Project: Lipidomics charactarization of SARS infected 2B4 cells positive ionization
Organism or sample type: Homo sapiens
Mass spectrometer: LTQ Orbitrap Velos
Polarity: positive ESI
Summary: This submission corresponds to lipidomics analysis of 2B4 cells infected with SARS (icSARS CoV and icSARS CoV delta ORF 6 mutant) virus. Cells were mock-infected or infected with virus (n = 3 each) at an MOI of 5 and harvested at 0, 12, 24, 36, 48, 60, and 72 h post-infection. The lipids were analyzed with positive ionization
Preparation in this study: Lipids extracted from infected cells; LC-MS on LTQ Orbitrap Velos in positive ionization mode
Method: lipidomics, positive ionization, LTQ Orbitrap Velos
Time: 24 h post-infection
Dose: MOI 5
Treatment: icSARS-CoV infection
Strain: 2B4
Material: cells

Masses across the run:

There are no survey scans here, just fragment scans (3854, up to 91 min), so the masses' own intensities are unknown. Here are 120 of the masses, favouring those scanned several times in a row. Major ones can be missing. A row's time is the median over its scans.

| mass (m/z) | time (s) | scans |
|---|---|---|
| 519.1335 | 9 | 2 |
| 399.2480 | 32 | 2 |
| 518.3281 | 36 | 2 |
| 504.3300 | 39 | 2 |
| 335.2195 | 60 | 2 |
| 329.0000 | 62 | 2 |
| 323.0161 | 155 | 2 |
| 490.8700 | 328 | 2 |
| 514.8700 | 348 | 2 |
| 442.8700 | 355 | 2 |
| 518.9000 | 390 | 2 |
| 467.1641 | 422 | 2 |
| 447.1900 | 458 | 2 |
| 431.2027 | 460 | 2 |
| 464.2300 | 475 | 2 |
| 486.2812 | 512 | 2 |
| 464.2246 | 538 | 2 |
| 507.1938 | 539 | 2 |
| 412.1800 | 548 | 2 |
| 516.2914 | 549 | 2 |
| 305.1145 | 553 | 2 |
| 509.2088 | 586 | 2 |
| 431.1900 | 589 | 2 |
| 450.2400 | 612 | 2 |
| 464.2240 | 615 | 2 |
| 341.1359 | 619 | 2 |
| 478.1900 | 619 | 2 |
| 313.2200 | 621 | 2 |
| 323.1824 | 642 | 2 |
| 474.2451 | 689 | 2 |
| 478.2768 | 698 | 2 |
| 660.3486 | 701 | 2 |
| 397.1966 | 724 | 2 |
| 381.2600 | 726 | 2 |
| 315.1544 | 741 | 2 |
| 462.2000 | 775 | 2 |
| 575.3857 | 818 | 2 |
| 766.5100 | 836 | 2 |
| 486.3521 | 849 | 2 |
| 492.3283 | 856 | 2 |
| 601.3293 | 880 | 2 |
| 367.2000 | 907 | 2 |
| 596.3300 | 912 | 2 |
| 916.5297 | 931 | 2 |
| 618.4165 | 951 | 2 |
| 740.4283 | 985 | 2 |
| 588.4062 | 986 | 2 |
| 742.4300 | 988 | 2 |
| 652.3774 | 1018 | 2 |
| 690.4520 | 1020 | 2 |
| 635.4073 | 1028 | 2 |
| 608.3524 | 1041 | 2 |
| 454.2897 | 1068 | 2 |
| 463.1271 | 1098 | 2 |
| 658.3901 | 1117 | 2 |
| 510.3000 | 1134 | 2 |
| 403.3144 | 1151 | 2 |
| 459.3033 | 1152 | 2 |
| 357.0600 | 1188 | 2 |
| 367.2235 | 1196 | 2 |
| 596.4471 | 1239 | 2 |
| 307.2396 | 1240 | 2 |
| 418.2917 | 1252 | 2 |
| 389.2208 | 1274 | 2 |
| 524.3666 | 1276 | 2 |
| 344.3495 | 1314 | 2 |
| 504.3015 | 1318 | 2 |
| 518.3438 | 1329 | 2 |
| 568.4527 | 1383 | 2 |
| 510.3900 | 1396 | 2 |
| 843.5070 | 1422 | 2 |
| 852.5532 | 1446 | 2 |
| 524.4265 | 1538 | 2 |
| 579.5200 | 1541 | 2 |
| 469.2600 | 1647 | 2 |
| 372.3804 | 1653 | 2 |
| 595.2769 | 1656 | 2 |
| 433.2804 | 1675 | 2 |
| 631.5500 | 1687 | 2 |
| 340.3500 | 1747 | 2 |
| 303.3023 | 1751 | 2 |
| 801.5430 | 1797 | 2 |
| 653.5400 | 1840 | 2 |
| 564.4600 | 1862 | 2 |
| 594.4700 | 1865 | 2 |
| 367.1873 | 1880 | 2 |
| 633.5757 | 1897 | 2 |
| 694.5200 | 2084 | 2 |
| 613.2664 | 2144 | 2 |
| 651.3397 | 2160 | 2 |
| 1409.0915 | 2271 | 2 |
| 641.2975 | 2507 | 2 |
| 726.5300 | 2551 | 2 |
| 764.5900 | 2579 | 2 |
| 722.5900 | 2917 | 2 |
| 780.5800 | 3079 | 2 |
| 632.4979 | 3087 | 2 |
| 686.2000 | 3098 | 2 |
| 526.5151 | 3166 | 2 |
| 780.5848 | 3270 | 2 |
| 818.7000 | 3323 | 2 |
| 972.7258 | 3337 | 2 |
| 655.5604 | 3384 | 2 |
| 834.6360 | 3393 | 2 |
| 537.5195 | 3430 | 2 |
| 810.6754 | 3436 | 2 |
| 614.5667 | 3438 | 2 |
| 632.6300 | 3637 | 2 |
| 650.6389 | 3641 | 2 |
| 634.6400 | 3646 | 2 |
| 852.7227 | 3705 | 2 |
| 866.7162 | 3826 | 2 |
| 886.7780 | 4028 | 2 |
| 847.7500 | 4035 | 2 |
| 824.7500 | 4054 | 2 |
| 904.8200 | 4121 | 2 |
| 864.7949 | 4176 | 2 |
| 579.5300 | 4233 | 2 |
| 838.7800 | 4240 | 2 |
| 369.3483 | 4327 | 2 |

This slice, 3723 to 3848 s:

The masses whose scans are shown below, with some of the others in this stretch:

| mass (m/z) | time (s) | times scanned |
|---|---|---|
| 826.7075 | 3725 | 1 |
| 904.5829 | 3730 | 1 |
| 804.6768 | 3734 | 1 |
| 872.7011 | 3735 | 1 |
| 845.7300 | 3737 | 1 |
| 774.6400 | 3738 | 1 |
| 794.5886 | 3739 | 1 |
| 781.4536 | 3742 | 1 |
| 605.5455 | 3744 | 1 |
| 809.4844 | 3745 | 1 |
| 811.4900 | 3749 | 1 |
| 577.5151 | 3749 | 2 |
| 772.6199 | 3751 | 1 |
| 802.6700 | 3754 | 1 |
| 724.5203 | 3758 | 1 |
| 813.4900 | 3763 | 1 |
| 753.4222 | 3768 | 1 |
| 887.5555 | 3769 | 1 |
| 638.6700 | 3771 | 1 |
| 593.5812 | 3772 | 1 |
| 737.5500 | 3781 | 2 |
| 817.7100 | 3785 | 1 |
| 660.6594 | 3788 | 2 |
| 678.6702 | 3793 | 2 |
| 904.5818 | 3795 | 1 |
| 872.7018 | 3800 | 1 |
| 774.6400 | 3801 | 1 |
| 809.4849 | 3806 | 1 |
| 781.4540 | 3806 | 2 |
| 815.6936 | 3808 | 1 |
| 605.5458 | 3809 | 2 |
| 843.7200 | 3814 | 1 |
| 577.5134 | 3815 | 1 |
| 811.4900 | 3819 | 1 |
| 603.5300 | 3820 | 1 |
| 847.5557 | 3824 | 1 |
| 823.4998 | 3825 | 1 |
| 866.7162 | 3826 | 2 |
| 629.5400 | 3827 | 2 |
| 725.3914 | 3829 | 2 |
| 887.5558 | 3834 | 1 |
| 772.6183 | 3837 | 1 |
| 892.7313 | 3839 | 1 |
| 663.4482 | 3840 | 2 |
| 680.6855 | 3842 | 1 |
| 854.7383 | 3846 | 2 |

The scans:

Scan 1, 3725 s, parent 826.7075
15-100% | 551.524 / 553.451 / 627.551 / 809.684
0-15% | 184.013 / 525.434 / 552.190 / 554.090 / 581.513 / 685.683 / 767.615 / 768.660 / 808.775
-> Composition C49H96NO8+; not identified further. Class: Glycerolipids. A better scan would help confirm this.
Fragment ions:
  627.551 C38H75O6+ (C11H21NO2 lost)

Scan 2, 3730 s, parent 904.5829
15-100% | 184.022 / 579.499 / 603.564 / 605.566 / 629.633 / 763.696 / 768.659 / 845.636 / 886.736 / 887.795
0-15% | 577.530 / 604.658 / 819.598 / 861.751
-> Tentative composition C47H87NO13P+. A better scan would help confirm this.

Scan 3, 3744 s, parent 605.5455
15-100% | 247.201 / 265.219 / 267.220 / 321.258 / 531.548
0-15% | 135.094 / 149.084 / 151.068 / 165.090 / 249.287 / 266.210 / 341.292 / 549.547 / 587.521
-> Composition C39H73O4+; not identified further. A better scan would help confirm this.

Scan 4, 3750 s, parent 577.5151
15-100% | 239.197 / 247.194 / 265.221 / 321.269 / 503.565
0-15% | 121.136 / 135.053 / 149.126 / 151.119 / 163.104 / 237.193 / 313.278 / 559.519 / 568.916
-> Composition C37H69O4+; not identified further. A better scan would help confirm this.

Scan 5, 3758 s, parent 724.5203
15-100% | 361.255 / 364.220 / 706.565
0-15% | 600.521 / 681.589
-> Tentative composition C41H75NO7P+. A better scan would help confirm this.

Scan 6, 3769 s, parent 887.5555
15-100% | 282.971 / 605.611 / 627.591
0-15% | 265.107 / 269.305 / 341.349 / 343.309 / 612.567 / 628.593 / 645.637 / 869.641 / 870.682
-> C45H85NaO13P+; most likely C45H85O13P as [M+Na]+. No structure assigned. Class: Glycerophospholipids. A better scan would help confirm this.

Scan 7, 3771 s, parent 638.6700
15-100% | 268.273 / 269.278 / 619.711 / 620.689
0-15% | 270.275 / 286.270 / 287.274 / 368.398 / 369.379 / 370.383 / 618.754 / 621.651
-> Likely inorganic or metal-containing ion. A better scan would help confirm this.

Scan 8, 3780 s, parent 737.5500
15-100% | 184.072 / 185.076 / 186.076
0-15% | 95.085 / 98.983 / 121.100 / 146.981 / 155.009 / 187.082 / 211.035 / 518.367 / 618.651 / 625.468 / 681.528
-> Likely the lipid SM 37:5;O2 (C42H77N2O6P, [M+H]+).
Fragment ions:
  681.528 C39H74N2O5P+ (C3H4O lost)
  211.035 C6H12O6P+
  184.072 C5H15NO4P+
  155.009 C3H8O5P+
  98.983 H4O4P+
  95.085 C7H11+

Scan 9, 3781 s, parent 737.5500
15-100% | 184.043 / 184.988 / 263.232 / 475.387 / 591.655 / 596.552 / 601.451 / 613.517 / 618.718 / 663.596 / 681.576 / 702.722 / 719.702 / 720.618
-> Tentative composition C42H78N2O6P+. A better scan would help confirm this.

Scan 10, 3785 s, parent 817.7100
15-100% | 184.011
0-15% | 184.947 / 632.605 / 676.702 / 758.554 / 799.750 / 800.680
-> Tentative composition C47H98N2O6P+. A better scan would help confirm this.

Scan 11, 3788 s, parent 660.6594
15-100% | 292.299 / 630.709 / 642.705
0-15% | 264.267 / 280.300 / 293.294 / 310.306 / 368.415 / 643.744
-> Tentative composition C44H86NO2+. Some main peaks are unassigned, so the spectrum may be mixed.

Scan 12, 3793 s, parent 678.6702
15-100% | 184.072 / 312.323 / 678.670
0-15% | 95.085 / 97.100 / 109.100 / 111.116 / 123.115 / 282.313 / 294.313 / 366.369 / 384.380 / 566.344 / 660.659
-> Precursor loses H2O to 660.659. Small ions: 109.100 C8H13+, 97.100 C7H13+, 95.085 C7H11+.

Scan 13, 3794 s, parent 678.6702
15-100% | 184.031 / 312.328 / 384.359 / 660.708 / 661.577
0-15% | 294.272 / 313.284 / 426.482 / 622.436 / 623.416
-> Tentative composition C44H88NO3+.

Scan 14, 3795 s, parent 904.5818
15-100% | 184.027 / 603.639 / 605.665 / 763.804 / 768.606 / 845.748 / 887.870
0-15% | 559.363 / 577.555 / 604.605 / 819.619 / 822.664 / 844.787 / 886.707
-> Tentative composition C47H87NO13P+. A better scan would help confirm this.

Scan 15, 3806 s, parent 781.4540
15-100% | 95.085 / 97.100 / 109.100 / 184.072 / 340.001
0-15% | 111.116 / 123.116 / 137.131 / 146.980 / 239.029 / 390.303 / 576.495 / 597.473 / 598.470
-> Small ions: 137.131 C10H17+, 123.116 C9H15+, 111.116 C8H15+, 109.100 C8H13+, 97.100 C7H13+, 95.085 C7H11+.

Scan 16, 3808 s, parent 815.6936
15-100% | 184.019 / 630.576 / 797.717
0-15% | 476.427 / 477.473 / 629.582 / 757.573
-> Tentative composition C47H96N2O6P+.

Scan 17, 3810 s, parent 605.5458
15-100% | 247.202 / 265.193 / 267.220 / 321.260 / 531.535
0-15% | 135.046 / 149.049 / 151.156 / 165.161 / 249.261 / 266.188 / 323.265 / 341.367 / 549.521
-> C39H73O4+; most likely C39H74O5 as [M+H-H2O]+. No structure assigned. Class: Glycerolipids. A better scan would help confirm this.
Fragment ions:
  549.521 C36H69O3+ (C3H4O lost)
  265.193 C20H25+

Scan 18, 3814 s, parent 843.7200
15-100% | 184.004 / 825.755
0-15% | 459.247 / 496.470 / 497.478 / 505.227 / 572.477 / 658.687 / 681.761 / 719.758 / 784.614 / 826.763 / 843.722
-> Tentative composition C49H100N2O6P+. A better scan would help confirm this.

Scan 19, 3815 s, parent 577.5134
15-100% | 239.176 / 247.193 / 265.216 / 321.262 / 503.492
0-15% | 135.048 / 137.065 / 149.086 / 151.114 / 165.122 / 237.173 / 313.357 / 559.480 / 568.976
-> Tentative composition C37H69O4+. A better scan would help confirm this.

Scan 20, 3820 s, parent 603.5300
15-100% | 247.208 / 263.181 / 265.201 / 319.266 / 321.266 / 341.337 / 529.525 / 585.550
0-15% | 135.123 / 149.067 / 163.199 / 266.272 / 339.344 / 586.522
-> Tentative composition C39H71O4+.

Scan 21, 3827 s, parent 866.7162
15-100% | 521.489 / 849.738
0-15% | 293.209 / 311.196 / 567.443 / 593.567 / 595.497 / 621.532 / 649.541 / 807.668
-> Tentative composition C55H96NO6+.
Fragment ions:
  521.489 C34H65O3+

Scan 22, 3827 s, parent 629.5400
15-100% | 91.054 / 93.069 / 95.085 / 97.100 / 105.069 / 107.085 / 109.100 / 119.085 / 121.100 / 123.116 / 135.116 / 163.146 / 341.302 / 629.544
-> Formula candidates: C36H73N2O6+, score 0.50. Assuming C36H73N2O6+: assigned ions: 341.302 C21H41O3+, 163.146 C12H19+, 135.116 C10H15+, 123.116 C9H15+, 121.100 C9H13+, 119.085 C9H11+, 109.100 C8H13+, 107.085 C8H11+, 105.069 C8H9+, 97.100 C7H13+, 95.085 C7H11+, 93.069 C7H9+, 91.054 C7H7+.

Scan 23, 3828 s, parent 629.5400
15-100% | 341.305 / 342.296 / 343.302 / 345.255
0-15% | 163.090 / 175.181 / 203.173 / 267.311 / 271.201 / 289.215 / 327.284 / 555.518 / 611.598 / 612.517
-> Formula candidates: C36H73N2O6+, score 0.65. Assuming C36H73N2O6+: fragment formulas: 345.255 C26H33+, 342.296 C20H40NO3+, 289.215 C19H29O2+, 271.201 C14H27N2O3+.

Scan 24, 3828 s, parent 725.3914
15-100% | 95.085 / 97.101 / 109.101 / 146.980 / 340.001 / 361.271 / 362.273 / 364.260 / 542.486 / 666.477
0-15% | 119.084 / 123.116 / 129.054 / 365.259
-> Small ions: 129.054 C6H9O3+, 123.116 C9H15+, 119.084 C9H11+, 109.101 C8H13+, 97.101 C7H13+, 95.085 C7H11+.

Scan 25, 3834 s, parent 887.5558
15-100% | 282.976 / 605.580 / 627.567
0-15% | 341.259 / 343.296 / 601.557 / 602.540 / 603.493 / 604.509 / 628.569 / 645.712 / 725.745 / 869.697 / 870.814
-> C45H85NaO13P+; most likely C45H85O13P as [M+Na]+. No structure assigned. Class: Glycerophospholipids. A better scan would help confirm this.
Fragment ions:
  627.567 C42H75O3+
  602.540 C43H70O+•

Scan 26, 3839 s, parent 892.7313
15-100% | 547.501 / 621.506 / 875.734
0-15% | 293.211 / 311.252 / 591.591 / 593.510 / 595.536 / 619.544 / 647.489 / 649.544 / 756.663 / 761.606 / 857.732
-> Tentative composition C57H98NO6+. A better scan would help confirm this.

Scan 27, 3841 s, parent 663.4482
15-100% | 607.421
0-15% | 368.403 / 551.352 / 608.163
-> C42H64O4P+; most likely C42H63O4P as [M+H]+. No structure assigned. A better scan would help confirm this.
Fragment ions:
  607.421 C39H60O3P+ (C3H4O lost)
Ranked candidates for C42H63O4P [M+H]+:
  Tris(2,4-di-tert-butylphenyl)phosphate, CC(C)(C)c1ccc(OP(=O)(Oc2ccc(C(C)(C)C)cc2C(C)(C)C)Oc2ccc(C(C)(C)C)cc2C(C)(C)C)c(C(C)(C)C)c1, p=24%
  tris(3,5-ditert-butylphenyl) phosphate, CC(C)(C)c1cc(OP(=O)(Oc2cc(C(C)(C)C)cc(C(C)(C)C)c2)Oc2cc(C(C)(C)C)cc(C(C)(C)C)c2)cc(C(C)(C)C)c1, p=5%
  tris(2,5-ditert-butylphenyl) phosphate, CC(C)(C)c1ccc(C(C)(C)C)c(OP(=O)(Oc2cc(C(C)(C)C)ccc2C(C)(C)C)Oc2cc(C(C)(C)C)ccc2C(C)(C)C)c1, p=3%
  not listed, p=68%

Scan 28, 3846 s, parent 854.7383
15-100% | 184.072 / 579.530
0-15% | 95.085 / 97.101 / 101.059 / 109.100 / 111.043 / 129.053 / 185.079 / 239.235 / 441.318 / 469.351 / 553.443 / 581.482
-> Small ions: 111.043 C6H7O2+, 101.059 C5H9O2+, 95.085 C7H11+.

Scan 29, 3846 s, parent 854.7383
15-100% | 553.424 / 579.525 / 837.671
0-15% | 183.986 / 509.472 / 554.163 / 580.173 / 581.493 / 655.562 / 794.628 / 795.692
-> Composition C51H100NO8+; not identified further. A better scan would help confirm this.

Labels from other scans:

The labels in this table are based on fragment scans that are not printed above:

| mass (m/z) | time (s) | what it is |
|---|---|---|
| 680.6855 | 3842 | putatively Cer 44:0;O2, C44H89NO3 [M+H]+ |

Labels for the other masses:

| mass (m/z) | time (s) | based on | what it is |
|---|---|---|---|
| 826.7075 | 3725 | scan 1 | probably C49H96NO8+ |
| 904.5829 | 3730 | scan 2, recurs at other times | tentatively C47H87NO13P+ (perhaps background, or a peak's tail) |
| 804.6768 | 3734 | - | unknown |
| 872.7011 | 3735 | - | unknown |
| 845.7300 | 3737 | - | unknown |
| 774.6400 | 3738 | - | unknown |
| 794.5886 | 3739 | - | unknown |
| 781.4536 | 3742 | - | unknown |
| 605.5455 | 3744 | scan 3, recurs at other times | probably C39H73O4+ (perhaps background, or a peak's tail) |
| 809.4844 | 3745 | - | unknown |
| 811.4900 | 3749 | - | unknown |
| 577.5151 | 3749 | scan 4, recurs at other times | probably C37H69O4+ (perhaps background, or a peak's tail) |
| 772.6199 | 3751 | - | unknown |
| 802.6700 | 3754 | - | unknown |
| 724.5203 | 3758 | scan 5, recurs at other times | tentatively C41H75NO7P+ (perhaps background, or a peak's tail) |
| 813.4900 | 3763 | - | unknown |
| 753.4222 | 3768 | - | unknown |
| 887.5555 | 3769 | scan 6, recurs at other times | probably C45H85O13P [M+Na]+ (perhaps background, or a peak's tail) |
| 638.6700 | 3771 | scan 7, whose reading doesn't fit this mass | unknown |
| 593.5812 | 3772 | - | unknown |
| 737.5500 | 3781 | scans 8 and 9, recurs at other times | likely SM 37:5;O2, C42H77N2O6P [M+H]+ (perhaps background, or a peak's tail) |
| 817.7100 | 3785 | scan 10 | tentatively C47H98N2O6P+ |
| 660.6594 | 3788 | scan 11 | tentatively C44H86NO2+ (the spectrum may be mixed) |
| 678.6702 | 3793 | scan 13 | tentatively C44H88NO3+ |
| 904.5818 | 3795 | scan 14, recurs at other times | tentatively C47H87NO13P+ (perhaps background, or a peak's tail) |
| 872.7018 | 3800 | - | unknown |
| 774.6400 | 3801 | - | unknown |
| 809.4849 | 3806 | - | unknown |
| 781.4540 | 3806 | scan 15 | unknown |
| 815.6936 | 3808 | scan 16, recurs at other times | tentatively C47H96N2O6P+ (perhaps background, or a peak's tail) |
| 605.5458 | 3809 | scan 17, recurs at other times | probably C39H74O5 [M+H-H2O]+ (perhaps background, or a peak's tail) |
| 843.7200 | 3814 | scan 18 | tentatively C49H100N2O6P+ |
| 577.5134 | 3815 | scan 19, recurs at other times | tentatively C37H69O4+ (perhaps background, or a peak's tail) |
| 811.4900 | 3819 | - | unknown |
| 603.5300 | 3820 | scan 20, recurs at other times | tentatively C39H71O4+ (perhaps background, or a peak's tail) |
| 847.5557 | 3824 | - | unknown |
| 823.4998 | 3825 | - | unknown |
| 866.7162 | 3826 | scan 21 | tentatively C55H96NO6+ |
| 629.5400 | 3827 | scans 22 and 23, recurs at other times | unknown (perhaps background, or a peak's tail) |
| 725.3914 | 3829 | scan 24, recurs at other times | unknown (perhaps background, or a peak's tail) |
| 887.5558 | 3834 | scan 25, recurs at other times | probably C45H85O13P [M+Na]+ (perhaps background, or a peak's tail) |
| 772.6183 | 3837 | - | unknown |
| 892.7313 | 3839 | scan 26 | tentatively C57H98NO6+ |
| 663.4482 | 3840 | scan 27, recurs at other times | probably C42H63O4P [M+H]+ (perhaps background, or a peak's tail) |
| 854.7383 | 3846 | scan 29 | probably C51H100NO8+ |